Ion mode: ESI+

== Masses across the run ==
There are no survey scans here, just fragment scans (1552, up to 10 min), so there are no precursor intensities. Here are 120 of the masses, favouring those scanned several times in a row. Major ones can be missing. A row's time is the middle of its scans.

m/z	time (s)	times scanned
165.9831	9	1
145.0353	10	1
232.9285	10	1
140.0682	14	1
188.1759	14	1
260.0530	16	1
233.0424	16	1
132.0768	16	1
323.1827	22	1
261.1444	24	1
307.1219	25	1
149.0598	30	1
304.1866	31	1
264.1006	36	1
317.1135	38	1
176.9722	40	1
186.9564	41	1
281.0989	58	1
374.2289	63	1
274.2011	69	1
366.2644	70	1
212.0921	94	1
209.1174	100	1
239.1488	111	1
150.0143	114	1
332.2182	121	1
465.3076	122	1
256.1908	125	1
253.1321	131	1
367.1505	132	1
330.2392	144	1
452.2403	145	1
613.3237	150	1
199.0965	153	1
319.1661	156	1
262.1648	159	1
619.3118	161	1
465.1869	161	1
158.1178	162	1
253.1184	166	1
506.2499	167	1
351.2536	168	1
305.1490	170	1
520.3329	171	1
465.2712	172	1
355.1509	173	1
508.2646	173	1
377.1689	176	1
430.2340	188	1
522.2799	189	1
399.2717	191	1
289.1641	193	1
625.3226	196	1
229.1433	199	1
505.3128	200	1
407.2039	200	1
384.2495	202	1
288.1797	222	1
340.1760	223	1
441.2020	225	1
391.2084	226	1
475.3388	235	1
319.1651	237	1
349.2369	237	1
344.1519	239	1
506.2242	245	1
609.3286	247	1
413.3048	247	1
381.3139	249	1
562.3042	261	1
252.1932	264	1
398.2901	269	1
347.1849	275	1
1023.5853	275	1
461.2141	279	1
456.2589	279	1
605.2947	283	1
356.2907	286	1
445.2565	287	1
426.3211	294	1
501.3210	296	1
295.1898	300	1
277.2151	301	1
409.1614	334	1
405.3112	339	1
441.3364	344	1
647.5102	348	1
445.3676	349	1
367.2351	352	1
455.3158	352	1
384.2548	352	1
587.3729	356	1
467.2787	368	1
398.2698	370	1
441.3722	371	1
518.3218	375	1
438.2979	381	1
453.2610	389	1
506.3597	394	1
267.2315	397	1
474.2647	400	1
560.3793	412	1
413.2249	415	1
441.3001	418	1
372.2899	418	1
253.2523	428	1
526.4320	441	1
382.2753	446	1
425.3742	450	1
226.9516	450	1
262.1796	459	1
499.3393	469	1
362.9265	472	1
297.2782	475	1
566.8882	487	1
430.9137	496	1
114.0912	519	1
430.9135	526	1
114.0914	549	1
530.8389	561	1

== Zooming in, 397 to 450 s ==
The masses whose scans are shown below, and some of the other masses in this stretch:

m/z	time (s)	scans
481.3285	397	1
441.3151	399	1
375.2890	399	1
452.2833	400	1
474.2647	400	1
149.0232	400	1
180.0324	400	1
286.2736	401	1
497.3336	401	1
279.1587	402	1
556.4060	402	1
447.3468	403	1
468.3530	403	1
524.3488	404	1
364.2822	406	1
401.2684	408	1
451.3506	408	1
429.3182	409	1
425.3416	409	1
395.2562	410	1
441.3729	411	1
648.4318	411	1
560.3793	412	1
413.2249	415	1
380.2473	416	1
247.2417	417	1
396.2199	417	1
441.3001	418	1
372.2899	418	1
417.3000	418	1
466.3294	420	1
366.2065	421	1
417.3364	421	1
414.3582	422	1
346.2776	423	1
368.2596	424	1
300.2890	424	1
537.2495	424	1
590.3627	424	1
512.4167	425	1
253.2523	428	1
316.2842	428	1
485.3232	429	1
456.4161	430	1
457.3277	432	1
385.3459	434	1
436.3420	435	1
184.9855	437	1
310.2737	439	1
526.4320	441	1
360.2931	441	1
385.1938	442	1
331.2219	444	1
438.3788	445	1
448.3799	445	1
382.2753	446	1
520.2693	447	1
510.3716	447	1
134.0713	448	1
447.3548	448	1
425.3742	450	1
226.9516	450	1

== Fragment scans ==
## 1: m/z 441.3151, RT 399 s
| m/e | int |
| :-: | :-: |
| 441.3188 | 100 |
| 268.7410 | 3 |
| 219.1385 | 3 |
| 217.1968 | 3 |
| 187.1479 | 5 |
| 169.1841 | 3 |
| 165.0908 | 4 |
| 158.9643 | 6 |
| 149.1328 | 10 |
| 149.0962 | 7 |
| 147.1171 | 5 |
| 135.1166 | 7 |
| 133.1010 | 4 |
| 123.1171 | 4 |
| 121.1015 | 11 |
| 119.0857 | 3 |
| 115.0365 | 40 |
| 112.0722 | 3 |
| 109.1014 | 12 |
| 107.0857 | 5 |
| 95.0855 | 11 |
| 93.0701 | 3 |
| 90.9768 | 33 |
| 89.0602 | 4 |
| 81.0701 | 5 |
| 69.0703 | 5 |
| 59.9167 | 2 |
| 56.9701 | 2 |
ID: Low-mass fragments fit 149.1328 C11H17+, 149.0962 C10H13O+, 121.1015 C9H13+, 109.1014 C8H13+, 95.0855 C7H11+. No confident formula. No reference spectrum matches.

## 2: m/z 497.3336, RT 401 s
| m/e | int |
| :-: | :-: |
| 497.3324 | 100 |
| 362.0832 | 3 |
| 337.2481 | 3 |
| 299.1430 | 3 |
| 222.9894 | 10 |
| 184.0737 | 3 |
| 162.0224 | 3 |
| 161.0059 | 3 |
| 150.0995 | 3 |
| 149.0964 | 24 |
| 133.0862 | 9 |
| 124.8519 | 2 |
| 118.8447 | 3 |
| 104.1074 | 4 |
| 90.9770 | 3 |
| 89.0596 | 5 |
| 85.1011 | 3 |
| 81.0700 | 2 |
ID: Low-mass fragments fit 149.0964 C10H13O+, 133.0862 C6H13O3+, 104.1074 C5H14NO+, 89.0596 C4H9O2+, 85.1011 C6H13+. Possible markers: 133.0862 (polyethylene glycol unit), 104.1074 (choline), 89.0596 (polyethylene glycol unit). No confident formula. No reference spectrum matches.

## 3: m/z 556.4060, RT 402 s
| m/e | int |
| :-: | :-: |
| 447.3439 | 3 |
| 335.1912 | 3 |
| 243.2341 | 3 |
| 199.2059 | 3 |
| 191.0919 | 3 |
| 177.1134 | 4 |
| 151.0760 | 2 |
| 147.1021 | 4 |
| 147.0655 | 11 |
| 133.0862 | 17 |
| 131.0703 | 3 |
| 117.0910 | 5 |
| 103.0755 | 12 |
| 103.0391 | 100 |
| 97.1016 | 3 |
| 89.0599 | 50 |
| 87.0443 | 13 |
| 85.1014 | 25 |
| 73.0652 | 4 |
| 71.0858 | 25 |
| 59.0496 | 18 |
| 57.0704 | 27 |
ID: [M+NH4]+ of C27H54O10; probably CCCCCCCCCCCOCCOCCOCCOCCOCCOCCOCCOCC(=O)O or a near isomer. (p = 0.75)

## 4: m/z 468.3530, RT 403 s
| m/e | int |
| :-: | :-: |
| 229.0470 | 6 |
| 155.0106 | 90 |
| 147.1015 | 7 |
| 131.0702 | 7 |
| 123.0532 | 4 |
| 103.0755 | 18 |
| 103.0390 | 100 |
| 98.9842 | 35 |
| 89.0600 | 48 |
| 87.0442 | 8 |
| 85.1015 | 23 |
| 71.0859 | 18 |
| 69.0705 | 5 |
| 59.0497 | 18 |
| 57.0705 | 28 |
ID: Low-mass fragments fit 103.0390 C4H7O3+, 89.0600 C4H9O2+, 85.1015 C6H13+, 71.0859 C5H11+, 57.0705 C4H9+. Possible markers: 89.0600 (polyethylene glycol unit). No confident formula. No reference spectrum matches.

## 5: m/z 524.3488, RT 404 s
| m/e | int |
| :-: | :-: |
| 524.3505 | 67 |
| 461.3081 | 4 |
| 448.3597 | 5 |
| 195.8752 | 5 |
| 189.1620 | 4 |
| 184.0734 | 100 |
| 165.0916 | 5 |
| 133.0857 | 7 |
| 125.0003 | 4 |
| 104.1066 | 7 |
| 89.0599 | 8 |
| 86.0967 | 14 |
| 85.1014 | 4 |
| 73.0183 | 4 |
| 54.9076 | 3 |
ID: Low-mass fragments fit 104.1066 C5H14NO+, 89.0599 C4H9O2+, 86.0967 C5H12N+. No confident formula. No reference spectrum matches.

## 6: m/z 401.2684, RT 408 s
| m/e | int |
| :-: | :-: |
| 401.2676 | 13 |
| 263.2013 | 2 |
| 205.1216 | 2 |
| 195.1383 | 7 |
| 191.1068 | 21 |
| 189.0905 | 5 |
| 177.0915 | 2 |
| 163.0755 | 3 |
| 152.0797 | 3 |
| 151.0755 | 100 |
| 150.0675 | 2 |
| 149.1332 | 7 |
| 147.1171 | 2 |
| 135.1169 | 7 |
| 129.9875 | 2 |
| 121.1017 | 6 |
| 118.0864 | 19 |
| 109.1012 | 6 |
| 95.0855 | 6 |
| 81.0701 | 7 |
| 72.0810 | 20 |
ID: Assigned product ions: 191.1068 C12H15O2+, 151.0755 C9H11O2+, 135.1169 C10H15+. C25H37O4+; most likely C25H36O4 as [M+H]+. No structure assigned. (p = 0.89).
Candidates for C25H36O4 [M+H]+, with the chance of each:
11'-carboxy-gamma-tocotrienol, CC(=CCCC1(C)CCc2cc(O)c(C)c(C)c2O1)CCC=C(C)CCC(=O)O, p=44%
COc1cc(C)c2c(c1)CCC(C)(CCC=C(C)CCC=C(C)CCC(=O)O)O2 (in silico), p=4%
something else, p=52%

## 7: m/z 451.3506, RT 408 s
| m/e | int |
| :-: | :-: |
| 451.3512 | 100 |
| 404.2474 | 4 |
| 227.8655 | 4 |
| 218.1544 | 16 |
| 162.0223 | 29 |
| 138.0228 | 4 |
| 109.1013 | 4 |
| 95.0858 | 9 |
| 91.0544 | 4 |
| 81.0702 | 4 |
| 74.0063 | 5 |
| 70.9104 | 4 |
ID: Low-mass fragments fit 109.1013 C8H13+, 95.0858 C7H11+, 91.0544 C7H7+, 81.0702 C6H9+. No confident formula. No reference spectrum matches.

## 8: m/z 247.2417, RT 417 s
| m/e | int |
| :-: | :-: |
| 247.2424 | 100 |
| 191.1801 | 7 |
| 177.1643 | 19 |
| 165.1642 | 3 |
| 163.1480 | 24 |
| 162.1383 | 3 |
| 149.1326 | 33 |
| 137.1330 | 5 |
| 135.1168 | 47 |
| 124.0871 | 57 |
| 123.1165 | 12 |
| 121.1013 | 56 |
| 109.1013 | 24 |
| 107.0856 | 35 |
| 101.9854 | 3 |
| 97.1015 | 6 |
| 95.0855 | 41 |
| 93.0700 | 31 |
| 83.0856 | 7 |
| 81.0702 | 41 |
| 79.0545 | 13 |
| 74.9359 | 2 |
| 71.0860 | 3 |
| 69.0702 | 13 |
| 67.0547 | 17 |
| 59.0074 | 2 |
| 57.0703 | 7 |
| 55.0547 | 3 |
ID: Precursor loses C4H8 to 191.1801. Fragment formulas: 135.1168 C10H15+, 121.1013 C9H13+, 95.0855 C7H11+, 81.0702 C6H9+. Ion formula C18H31+; adduct and structure open. (p = 1.00)

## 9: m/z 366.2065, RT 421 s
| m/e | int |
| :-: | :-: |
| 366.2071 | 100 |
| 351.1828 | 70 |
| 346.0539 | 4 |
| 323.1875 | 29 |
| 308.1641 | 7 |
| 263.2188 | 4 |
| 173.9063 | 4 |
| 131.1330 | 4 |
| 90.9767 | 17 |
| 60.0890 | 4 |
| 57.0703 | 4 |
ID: Fragment formulas: 308.1641 C20H22NO2+, 57.0703 C4H9+. Tentative composition C23H28NO3+. (p = 0.68)

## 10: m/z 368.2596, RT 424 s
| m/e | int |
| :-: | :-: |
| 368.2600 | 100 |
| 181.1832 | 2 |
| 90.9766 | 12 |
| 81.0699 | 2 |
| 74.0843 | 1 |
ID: Ion formula C19H39NNaO2S+; adduct and structure open. This ion alone may not settle the call.

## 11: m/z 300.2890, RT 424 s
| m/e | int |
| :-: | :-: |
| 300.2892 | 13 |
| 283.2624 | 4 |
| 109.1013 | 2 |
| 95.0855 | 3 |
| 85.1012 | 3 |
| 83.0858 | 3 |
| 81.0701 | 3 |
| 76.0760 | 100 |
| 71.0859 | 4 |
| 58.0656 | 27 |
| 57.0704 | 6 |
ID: Tentatively N-(2-hydroxypropyl)pentadecanamide, CCCCCCCCCCCCCCC(=O)NCC(C)O or a related isomer (C18H37NO2, [M+H]+). (p = 0.68) Likely class: Fatty Acyls.

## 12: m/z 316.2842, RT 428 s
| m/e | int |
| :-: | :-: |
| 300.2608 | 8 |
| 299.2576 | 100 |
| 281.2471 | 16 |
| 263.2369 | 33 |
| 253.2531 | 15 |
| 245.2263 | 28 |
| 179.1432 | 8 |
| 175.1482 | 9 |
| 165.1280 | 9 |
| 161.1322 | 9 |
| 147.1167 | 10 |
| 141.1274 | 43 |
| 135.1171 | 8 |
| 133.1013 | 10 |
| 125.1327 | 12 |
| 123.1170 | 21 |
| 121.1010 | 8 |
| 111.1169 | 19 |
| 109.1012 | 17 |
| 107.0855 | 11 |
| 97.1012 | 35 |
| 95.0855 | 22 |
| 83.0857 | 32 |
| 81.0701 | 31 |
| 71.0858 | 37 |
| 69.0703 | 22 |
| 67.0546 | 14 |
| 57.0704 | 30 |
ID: Fragments: 299.2576 C18H35O3+, 141.1274 C9H17O+, 97.1012 C7H13+, 71.0858 C5H11+. C18H38NO3+; most likely C18H34O3 as [M+NH4]+. No structure assigned. (p = 0.98) Likely class: Fatty Acyls.

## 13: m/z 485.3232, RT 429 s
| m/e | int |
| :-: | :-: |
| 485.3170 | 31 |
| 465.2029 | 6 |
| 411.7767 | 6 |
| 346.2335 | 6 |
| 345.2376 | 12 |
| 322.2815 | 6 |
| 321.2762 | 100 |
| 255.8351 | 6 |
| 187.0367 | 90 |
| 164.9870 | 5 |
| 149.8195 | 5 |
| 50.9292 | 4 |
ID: Tentative composition C28H46NaO5+. This ion alone may not settle the call. (p = 0.53)

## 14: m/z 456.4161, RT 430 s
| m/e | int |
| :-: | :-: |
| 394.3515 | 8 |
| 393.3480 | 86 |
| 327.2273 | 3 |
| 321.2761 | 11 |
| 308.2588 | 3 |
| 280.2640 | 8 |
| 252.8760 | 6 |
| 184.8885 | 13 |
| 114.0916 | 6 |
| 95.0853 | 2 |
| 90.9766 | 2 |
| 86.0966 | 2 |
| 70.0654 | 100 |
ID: Low-mass fragments fit 114.0916 C6H12NO+, 70.0654 C4H8N+. Possible markers: 70.0654 (proline immonium). Tentative formulas, best first: C26H54N3O3+, score 0.18. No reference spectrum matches.

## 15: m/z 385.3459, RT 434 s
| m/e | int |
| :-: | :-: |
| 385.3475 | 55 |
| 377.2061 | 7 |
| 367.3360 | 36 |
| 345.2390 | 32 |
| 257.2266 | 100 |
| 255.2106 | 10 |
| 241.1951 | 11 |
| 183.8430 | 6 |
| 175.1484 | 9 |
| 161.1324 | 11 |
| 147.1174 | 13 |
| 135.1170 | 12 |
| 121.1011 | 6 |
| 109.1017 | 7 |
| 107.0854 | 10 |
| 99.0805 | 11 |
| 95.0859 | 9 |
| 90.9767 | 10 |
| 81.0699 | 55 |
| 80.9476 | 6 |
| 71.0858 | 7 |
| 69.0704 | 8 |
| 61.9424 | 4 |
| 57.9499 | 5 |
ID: Ion formula C27H45O+; adduct and structure open. (p = 1.00) Likely class: Steroids and steroid derivatives.

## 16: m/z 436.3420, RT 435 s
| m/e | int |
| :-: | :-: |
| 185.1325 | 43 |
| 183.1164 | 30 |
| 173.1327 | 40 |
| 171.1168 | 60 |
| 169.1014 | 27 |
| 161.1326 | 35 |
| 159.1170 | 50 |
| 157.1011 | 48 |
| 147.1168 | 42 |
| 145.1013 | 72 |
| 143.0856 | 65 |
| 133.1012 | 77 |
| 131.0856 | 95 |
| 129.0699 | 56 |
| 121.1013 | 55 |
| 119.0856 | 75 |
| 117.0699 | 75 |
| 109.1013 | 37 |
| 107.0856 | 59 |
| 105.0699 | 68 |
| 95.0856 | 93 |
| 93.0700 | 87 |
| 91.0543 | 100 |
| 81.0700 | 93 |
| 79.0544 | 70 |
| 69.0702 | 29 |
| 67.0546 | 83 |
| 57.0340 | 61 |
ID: Ion formula C26H46NO4+; adduct and structure open. (p = 0.99)

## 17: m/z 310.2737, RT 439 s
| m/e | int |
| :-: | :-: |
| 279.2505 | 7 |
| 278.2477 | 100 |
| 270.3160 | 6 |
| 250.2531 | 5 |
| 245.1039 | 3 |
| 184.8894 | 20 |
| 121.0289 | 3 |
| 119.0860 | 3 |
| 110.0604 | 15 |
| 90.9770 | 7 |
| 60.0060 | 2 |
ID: Precursor loses CH4O to 278.2477. Tentative composition C19H36NO2+. (p = 0.51)

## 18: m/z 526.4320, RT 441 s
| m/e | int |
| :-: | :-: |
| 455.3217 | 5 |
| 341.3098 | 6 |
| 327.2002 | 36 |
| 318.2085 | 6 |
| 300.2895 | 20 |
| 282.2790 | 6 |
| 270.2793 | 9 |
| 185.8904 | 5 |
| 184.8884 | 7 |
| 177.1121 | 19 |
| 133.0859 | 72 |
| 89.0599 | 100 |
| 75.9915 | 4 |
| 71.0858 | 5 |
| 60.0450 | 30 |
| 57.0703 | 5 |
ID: Ion formula C27H60NO8+; adduct and structure open. (p = 0.99) Likely class: Organooxygen compounds.

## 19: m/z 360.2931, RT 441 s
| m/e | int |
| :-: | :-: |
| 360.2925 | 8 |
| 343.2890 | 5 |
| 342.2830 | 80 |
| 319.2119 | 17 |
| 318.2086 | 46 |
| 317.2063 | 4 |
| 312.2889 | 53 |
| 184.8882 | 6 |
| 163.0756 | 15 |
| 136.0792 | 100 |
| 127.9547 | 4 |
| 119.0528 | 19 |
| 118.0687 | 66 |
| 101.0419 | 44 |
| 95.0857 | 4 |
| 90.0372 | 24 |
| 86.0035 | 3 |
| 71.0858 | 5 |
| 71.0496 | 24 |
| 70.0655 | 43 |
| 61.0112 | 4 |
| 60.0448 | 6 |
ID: Peaks explained: 342.2830 C20H40NOS+, 136.0792 C5H14NOS+. C20H42NO2S+; most likely C20H41NO2S as [M+H]+. No structure assigned. (p = 0.98)

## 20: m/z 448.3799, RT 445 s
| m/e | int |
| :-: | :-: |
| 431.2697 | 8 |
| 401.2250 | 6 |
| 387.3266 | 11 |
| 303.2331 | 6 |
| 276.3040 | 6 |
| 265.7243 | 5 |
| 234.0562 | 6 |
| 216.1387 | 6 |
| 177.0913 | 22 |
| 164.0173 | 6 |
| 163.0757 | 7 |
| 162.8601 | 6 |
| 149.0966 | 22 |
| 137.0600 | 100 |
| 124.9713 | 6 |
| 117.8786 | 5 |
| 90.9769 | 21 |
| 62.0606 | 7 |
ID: Tentative formulas, best first: C28H50NO3+, score 0.52. The first would be C28H49NO3 as [M+H]+. If C28H50NO3+: assigned ions: 177.0913 C11H13O2+, 149.0966 C10H13O+, 137.0600 C8H9O2+. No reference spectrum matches.

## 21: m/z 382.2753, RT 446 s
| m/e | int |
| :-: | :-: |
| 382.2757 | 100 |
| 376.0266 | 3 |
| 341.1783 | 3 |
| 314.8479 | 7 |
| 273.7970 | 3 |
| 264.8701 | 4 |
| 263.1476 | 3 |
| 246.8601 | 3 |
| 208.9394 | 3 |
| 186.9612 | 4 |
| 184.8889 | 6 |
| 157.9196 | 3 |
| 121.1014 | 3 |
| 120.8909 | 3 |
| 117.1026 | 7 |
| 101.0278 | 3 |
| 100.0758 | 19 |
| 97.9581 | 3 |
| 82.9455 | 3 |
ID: Comes out with scan 19, and the two masses fit one molecule, C20H41NO2S, as [M+H]+ there and [M+Na]+ here. That would make the ion C20H41NNaO2S+.

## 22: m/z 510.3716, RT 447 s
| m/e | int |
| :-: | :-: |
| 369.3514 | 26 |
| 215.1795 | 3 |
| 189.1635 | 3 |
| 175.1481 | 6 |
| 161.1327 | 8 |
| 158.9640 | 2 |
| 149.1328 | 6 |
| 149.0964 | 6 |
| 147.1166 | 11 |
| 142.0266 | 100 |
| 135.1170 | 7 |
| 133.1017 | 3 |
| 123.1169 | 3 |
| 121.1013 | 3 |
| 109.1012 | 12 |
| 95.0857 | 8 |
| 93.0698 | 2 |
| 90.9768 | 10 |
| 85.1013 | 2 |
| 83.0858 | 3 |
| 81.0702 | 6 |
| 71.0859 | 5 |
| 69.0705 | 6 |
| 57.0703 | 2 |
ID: Level 3: C29H52NO4P | [M+H]+ | CC(C)CCCC(C)C1CCC2C3CC=C4CC(OP(=O)(O)OCCN)CCC4(C)C3CCC12C or isomer

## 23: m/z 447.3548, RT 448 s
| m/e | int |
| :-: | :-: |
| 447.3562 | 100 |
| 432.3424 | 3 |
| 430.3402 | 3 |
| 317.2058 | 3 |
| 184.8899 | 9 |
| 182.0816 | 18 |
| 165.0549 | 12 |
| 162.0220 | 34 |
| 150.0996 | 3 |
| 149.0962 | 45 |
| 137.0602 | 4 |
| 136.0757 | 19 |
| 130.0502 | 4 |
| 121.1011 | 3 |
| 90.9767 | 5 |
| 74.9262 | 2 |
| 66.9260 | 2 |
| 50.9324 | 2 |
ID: Low-mass fragments fit 149.0962 C10H13O+, 137.0602 C8H9O2+, 136.0757 C8H10NO+, 130.0502 C5H8NO3+, 121.1011 C9H13+. Possible markers: 136.0757 (tyrosine immonium). No confident formula. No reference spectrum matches.

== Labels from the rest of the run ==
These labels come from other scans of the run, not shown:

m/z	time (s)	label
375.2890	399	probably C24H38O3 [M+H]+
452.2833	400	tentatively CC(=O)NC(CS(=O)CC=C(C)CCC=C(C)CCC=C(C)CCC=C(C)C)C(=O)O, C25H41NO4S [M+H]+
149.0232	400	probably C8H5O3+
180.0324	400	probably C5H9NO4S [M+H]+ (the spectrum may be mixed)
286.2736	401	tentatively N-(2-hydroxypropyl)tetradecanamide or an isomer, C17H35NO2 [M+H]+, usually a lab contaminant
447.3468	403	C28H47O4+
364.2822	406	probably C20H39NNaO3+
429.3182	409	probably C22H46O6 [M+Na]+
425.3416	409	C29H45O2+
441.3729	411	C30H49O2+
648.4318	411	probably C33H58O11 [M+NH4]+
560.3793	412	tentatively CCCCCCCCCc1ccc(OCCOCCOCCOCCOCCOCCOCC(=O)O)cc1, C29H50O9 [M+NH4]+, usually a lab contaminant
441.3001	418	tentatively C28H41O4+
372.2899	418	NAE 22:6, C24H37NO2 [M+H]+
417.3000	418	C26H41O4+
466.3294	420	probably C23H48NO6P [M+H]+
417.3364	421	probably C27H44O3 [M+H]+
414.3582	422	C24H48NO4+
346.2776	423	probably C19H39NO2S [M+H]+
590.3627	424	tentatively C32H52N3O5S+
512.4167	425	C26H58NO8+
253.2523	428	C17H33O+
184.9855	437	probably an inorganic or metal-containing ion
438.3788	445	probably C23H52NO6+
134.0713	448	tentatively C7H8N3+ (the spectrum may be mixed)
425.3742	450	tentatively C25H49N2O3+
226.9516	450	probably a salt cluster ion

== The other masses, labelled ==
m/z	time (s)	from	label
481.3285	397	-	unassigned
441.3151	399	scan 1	unassigned
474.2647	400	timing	probably [M+Na]+ of the molecule that gives 452.2833 (C25H41NO4S)
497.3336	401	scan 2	unassigned
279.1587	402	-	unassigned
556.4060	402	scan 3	likely CCCCCCCCCCCOCCOCCOCCOCCOCCOCCOCCOCC(=O)O or an isomer, C27H54O10 [M+NH4]+, usually a lab contaminant
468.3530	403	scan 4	unassigned
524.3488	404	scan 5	unassigned
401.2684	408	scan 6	probably C25H36O4 [M+H]+
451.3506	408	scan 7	unassigned
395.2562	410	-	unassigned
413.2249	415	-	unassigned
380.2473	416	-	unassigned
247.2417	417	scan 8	C18H31+
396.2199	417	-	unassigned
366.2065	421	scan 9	tentatively C23H28NO3+
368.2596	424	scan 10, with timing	probably [M+Na]+ of the molecule that gives 346.2776 (C19H39NO2S)
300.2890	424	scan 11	tentatively N-(2-hydroxypropyl)pentadecanamide or an isomer, C18H37NO2 [M+H]+
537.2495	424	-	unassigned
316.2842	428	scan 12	probably C18H34O3 [M+NH4]+
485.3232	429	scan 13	tentatively C28H46NaO5+
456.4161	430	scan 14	unassigned
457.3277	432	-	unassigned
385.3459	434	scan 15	C27H45O+
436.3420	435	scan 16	C26H46NO4+
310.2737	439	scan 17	tentatively C19H36NO2+
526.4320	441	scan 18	C27H60NO8+
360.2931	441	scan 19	probably C20H41NO2S [M+H]+
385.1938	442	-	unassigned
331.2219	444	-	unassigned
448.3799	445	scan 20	unassigned
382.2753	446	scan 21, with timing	probably [M+Na]+ of the molecule that gives 360.2931 (C20H41NO2S)
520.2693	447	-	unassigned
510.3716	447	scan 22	tentatively CC(C)CCCC(C)C1CCC2C3CC=C4CC(OP(=O)(O)OCCN)CCC4(C)C3CCC12C or an isomer, C29H52NO4P [M+H]+
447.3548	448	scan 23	unassigned

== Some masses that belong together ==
- At 400 s, 2 masses probably come from one molecule, tentatively CC(=O)NC(CS(=O)CC=C(C)CCC=C(C)CCC=C(C)CCC=C(C)C)C(=O)O (C25H41NO4S): 452.2833 [M+H]+ and 474.2647 [M+Na]+.
- At 423 s, 2 masses probably come from one molecule, C19H39NO2S: 346.2776 [M+H]+ and 368.2596 [M+Na]+.
- At 441 s, 2 masses probably come from one molecule, C20H41NO2S: 360.2931 [M+H]+ and 382.2753 [M+Na]+.